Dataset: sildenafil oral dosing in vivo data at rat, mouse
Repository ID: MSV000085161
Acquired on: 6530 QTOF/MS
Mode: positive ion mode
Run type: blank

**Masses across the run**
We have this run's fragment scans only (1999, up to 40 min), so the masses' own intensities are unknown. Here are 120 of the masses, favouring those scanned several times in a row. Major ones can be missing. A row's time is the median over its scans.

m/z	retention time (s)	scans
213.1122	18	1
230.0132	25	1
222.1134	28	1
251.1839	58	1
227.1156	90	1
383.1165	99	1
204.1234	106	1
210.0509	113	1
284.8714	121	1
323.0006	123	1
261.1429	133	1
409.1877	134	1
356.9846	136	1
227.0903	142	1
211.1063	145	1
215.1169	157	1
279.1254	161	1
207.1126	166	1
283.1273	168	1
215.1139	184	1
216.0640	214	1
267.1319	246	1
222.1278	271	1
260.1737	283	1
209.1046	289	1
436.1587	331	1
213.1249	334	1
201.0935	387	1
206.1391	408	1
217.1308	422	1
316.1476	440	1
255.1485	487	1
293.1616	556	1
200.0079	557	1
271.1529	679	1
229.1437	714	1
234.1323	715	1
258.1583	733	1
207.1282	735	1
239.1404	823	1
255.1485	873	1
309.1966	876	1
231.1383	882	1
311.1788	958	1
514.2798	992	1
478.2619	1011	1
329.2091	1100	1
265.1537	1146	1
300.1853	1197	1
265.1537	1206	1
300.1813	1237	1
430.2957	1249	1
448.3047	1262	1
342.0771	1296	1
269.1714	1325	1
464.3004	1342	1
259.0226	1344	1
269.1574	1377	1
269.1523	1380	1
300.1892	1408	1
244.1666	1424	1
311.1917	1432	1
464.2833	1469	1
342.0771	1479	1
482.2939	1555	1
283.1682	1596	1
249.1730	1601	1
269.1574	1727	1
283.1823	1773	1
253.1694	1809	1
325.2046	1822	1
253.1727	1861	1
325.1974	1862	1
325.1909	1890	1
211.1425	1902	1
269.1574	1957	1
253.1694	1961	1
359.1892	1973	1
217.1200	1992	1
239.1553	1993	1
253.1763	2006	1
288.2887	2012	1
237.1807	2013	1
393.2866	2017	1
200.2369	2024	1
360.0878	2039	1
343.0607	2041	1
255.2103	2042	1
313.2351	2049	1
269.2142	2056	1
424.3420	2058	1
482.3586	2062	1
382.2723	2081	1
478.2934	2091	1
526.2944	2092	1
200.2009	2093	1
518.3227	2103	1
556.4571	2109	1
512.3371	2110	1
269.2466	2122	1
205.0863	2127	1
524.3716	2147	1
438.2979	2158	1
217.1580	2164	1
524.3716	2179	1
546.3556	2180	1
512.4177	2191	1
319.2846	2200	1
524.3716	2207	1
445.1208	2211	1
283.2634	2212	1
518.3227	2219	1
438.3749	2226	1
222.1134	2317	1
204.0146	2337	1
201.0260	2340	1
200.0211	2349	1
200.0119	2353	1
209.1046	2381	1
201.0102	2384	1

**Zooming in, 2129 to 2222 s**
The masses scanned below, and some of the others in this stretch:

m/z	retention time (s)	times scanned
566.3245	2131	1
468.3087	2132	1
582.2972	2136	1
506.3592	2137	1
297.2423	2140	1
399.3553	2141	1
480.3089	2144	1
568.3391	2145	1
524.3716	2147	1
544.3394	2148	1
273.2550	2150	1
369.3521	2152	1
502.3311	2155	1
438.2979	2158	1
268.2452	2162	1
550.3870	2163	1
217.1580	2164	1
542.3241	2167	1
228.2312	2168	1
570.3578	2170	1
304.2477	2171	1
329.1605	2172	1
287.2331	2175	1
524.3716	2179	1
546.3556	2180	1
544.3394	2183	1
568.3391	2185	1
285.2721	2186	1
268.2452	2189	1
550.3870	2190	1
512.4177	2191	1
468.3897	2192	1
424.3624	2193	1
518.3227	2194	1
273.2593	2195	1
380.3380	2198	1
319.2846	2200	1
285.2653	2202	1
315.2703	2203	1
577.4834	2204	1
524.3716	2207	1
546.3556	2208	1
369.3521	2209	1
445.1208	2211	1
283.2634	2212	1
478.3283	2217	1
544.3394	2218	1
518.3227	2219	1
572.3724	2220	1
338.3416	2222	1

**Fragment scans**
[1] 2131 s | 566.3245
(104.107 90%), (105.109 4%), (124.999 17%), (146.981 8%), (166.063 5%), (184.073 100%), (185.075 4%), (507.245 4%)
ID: Composition C28H50NNaO7P+; not identified further.
Peak formulas, by exact mass:
- 146.981 C2H5NaO4P+
- 104.107 C5H14NO+

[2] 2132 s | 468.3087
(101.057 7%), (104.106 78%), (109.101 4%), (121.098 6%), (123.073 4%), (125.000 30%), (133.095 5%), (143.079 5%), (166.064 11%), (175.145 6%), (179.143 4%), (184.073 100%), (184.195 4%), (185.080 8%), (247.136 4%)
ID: lysophosphatidylcholine; LPC 14:0; C22H46NO7P; [M+H]+.
Peak formulas, by exact mass:
- 184.073 C5H15NO4P+
- 179.143 C12H19O+
- 125.000 C2H6O4P+
- 109.101 C8H13+
- 104.106 C5H14NO+

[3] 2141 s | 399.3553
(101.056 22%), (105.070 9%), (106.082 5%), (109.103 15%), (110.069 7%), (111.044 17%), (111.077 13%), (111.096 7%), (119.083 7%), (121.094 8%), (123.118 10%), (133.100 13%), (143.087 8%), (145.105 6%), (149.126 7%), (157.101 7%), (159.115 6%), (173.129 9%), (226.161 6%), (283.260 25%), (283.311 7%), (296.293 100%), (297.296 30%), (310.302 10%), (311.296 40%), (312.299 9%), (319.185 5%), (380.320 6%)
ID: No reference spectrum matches. No formula scored well. Small ions: 157.101 C12H13+, 111.044 C6H7O2+, 105.070 C8H9+.

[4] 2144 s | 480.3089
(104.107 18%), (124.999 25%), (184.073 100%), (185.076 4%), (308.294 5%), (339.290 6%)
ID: Composition C23H47NO7P+; not identified further.
Peak formulas, by exact mass:
- 339.290 C21H39O3+
- 308.294 C20H38NO+
- 184.073 C5H15NO4P+
- 124.999 C2H6O4P+
- 104.107 C5H14NO+

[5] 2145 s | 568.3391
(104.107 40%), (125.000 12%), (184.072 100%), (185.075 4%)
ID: [M+H]+ of LPC 22:6, C30H50NO7P (rule-based lipid annotation). The chain is known only by its carbons and double bonds.
Peak formulas, by exact mass:
- 184.072 C5H15NO4P+
- 125.000 C2H6O4P+
- 104.107 C5H14NO+

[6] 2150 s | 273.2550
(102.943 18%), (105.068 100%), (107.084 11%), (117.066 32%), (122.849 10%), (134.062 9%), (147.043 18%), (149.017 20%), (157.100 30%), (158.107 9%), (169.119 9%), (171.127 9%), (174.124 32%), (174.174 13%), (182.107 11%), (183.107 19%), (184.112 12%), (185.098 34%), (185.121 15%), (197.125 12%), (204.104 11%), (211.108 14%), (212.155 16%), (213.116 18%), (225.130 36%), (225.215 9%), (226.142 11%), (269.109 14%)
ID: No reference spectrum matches. No formula scored well. Small ions: 117.066 C4H9N2O2+.

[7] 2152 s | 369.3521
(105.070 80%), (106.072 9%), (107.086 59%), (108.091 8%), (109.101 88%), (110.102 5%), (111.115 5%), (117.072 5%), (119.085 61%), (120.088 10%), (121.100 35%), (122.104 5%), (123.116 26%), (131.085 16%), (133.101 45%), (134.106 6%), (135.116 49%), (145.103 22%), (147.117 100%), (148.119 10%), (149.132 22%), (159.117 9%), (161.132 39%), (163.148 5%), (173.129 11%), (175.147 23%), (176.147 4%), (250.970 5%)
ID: Composition C27H45+; not identified further.
Peak formulas, by exact mass:
- 175.147 C13H19+
- 163.148 C12H19+
- 161.132 C12H17+
- 159.117 C12H15+
- 149.132 C11H17+
- 147.117 C11H15+
- 135.116 C10H15+
- 133.101 C10H13+
- 131.085 C10H11+
- 123.116 C9H15+
- 119.085 C9H11+
- 109.101 C8H13+
- 107.086 C8H11+
- 105.070 C8H9+

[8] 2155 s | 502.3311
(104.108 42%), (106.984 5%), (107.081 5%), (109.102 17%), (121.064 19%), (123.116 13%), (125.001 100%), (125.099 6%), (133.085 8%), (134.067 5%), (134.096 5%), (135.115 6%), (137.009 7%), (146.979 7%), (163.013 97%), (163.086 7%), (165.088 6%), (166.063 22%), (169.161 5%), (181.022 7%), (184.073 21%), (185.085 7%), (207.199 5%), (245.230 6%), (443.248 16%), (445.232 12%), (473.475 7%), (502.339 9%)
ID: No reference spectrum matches. No formula scored well. Small ions: 134.096 C9H12N+, 123.116 C9H15+, 121.064 C8H9O+, 107.081 C3H11N2O2+.

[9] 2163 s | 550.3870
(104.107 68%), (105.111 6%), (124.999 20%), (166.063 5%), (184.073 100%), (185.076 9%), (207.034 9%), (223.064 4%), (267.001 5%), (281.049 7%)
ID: Level 3: LPC 20:1 | C28H56NO7P | [M+H]+. Double-bond position and branching are not determined.
Peak formulas, by exact mass:
- 184.073 C5H15NO4P+
- 166.063 C5H13NO3P+
- 124.999 C2H6O4P+
- 104.107 C5H14NO+

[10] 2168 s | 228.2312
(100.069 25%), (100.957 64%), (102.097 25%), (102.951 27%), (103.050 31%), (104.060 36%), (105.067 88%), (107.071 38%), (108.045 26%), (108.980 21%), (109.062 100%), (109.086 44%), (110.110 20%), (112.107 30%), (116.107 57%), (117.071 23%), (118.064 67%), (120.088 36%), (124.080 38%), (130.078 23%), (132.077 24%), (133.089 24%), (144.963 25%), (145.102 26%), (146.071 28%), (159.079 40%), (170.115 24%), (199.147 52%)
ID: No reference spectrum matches. No formula scored well. Small ions: 116.107 C6H14NO+.

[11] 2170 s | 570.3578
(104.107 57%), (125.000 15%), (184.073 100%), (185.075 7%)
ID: lysophosphatidylcholine; LPC 22:5; C30H52NO7P; [M+H]+.
Peak formulas, by exact mass:
- 184.073 C5H15NO4P+
- 125.000 C2H6O4P+
- 104.107 C5H14NO+

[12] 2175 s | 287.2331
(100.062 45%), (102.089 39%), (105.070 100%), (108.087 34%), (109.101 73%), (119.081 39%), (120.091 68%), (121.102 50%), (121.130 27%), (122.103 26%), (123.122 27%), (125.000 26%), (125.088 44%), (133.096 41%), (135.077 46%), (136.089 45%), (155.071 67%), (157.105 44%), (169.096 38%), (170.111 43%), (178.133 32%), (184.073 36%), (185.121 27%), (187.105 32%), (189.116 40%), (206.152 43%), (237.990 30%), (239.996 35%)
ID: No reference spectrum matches. No formula scored well. Small ions: 119.081 C4H11N2O2+, 109.101 C8H13+.

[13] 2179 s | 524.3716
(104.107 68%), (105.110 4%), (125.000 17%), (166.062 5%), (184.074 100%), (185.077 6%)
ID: LPC 18:0, C26H54NO7P, [M+H]+; lysophosphatidylcholine by its class-specific fragments.
Peak formulas, by exact mass:
- 184.074 C5H15NO4P+
- 166.062 C5H13NO3P+
- 125.000 C2H6O4P+
- 104.107 C5H14NO+

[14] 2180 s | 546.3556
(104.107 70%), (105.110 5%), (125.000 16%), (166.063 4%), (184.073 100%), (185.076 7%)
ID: Elutes with scan 13, and the two masses fit one molecule, C26H54NO7P, as [M+H]+ there and [M+Na]+ here. Going by this scan only: Probably LPC 20:3, C28H52NO7P, as [M+H]+.
Peak formulas, by exact mass:
- 184.073 C5H15NO4P+
- 166.063 C5H13NO3P+
- 125.000 C2H6O4P+
- 104.107 C5H14NO+

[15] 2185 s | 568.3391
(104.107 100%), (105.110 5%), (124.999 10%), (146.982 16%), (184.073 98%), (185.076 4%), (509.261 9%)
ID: Likely formula C30H50NO7P ([M+H]+, ion C30H51NO7P+). Likely class: Glycerophospholipids.
Peak formulas, by exact mass:
- 184.073 C5H15NO4P+
- 124.999 C2H6O4P+
- 104.107 C5H14NO+

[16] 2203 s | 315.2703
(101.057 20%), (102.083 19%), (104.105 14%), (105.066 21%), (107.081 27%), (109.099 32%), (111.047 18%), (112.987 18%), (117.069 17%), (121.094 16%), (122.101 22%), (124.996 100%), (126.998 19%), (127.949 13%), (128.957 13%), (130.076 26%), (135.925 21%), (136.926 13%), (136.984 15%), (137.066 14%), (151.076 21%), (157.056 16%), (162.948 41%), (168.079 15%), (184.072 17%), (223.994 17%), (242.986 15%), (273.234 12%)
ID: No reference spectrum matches. No formula scored well. Small ions: 107.081 C3H11N2O2+, 105.066 C3H9N2O2+.

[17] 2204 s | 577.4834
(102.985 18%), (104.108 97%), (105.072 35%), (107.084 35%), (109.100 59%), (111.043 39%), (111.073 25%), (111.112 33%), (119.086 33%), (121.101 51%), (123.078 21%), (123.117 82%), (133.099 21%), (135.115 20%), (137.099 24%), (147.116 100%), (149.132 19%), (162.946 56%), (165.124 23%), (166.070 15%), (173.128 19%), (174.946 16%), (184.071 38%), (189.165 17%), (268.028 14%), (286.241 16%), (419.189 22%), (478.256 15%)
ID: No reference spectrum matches. No formula scored well. Small ions: 165.124 C6H17N2O3+, 149.132 C11H17+, 123.117 C9H15+, 121.101 C9H13+, 119.086 C9H11+.

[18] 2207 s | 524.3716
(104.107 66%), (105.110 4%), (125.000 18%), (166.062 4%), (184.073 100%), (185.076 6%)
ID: LPC 18:0, C26H54NO7P, [M+H]+; lysophosphatidylcholine by its class-specific fragments. The spectrum gives chain length, not branching or attachment site.
Peak formulas, by exact mass:
- 184.073 C5H15NO4P+
- 166.062 C5H13NO3P+
- 125.000 C2H6O4P+
- 104.107 C5H14NO+

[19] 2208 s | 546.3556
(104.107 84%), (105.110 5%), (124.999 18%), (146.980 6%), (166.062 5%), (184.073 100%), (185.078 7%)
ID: Appears at about the same time as scan 18, and the two masses fit one molecule, C26H54NO7P, as [M+H]+ there and [M+Na]+ here. Without that clue: Probably LPC 20:3, C28H52NO7P, as [M+H]+.
Peak formulas, by exact mass:
- 184.073 C5H15NO4P+
- 166.062 C5H13NO3P+
- 124.999 C2H6O4P+
- 104.107 C5H14NO+

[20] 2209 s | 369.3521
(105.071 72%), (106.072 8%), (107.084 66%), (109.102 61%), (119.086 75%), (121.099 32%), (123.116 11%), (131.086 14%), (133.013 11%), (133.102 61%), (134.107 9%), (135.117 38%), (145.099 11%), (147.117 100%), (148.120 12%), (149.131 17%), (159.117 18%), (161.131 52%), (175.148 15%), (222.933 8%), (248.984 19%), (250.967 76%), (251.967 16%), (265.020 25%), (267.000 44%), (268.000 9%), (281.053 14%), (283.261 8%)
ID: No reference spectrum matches. No formula scored well. Small ions: 159.117 C12H15+, 147.117 C11H15+, 135.117 C10H15+, 131.086 C10H11+, 119.086 C9H11+.

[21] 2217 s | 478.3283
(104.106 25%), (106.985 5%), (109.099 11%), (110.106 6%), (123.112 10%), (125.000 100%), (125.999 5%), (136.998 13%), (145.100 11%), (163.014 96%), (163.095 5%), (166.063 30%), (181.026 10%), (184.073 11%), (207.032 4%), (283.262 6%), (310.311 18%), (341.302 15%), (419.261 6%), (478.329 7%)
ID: Composition C24H49NO6P+; not identified further. Likely class: Glycerophospholipids.
Peak formulas, by exact mass:
- 478.329 C24H49NO6P+ precursor
- 310.311 C20H40NO+
- 184.073 C5H15NO4P+
- 181.026 C5H10O5P+
- 166.063 C5H13NO3P+
- 145.100 C11H13+
- 125.000 C2H6O4P+
- 104.106 C5H14NO+

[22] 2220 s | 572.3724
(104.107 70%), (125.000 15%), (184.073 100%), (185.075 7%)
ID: [M+H]+ of LPC 22:4, C30H54NO7P (rule-based lipid annotation).
Peak formulas, by exact mass:
- 184.073 C5H15NO4P+
- 125.000 C2H6O4P+
- 104.107 C5H14NO+

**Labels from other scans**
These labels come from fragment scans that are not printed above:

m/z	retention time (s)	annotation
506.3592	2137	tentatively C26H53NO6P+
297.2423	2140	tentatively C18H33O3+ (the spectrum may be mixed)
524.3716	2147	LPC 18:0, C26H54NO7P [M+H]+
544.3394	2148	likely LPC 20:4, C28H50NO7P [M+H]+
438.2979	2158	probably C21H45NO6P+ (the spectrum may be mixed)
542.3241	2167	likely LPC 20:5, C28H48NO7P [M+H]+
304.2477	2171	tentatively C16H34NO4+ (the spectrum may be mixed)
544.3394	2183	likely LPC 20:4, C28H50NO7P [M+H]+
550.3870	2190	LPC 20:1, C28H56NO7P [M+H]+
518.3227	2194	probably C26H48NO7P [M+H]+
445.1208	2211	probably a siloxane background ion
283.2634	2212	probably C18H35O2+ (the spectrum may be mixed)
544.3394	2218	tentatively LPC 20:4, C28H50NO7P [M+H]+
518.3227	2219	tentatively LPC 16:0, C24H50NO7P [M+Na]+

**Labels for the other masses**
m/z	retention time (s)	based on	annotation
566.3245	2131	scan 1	C28H50NNaO7P+
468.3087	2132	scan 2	LPC 14:0, C22H46NO7P [M+H]+
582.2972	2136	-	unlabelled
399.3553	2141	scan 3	unlabelled
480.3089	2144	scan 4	C23H47NO7P+
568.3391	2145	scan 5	LPC 22:6, C30H50NO7P [M+H]+
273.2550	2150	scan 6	unlabelled
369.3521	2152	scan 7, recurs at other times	C27H45+ (perhaps background, or a peak's tail)
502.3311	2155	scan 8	unlabelled
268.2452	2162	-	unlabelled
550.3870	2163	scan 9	LPC 20:1, C28H56NO7P [M+H]+
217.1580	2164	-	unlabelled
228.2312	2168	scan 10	unlabelled
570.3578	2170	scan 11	LPC 22:5, C30H52NO7P [M+H]+
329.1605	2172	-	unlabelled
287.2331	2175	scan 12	unlabelled
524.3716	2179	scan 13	LPC 18:0, C26H54NO7P [M+H]+
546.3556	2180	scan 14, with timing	likely LPC 20:3, C28H52NO7P [M+H]+, though it may just be [M+Na]+ of the molecule that gives 524.3716 (LPC 18:0)
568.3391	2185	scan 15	probably C30H50NO7P [M+H]+
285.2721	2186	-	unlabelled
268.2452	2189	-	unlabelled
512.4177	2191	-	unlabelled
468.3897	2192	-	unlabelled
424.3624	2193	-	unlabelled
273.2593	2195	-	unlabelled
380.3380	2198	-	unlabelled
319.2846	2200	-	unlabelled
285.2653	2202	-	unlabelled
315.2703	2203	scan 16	unlabelled
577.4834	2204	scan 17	unlabelled
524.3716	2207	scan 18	LPC 18:0, C26H54NO7P [M+H]+
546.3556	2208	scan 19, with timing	likely LPC 20:3, C28H52NO7P [M+H]+, though it may just be [M+Na]+ of the molecule that gives 524.3716 (LPC 18:0)
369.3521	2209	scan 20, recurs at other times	unlabelled (perhaps background, or a peak's tail)
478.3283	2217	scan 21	C24H49NO6P+
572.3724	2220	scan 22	LPC 22:4, C30H54NO7P [M+H]+
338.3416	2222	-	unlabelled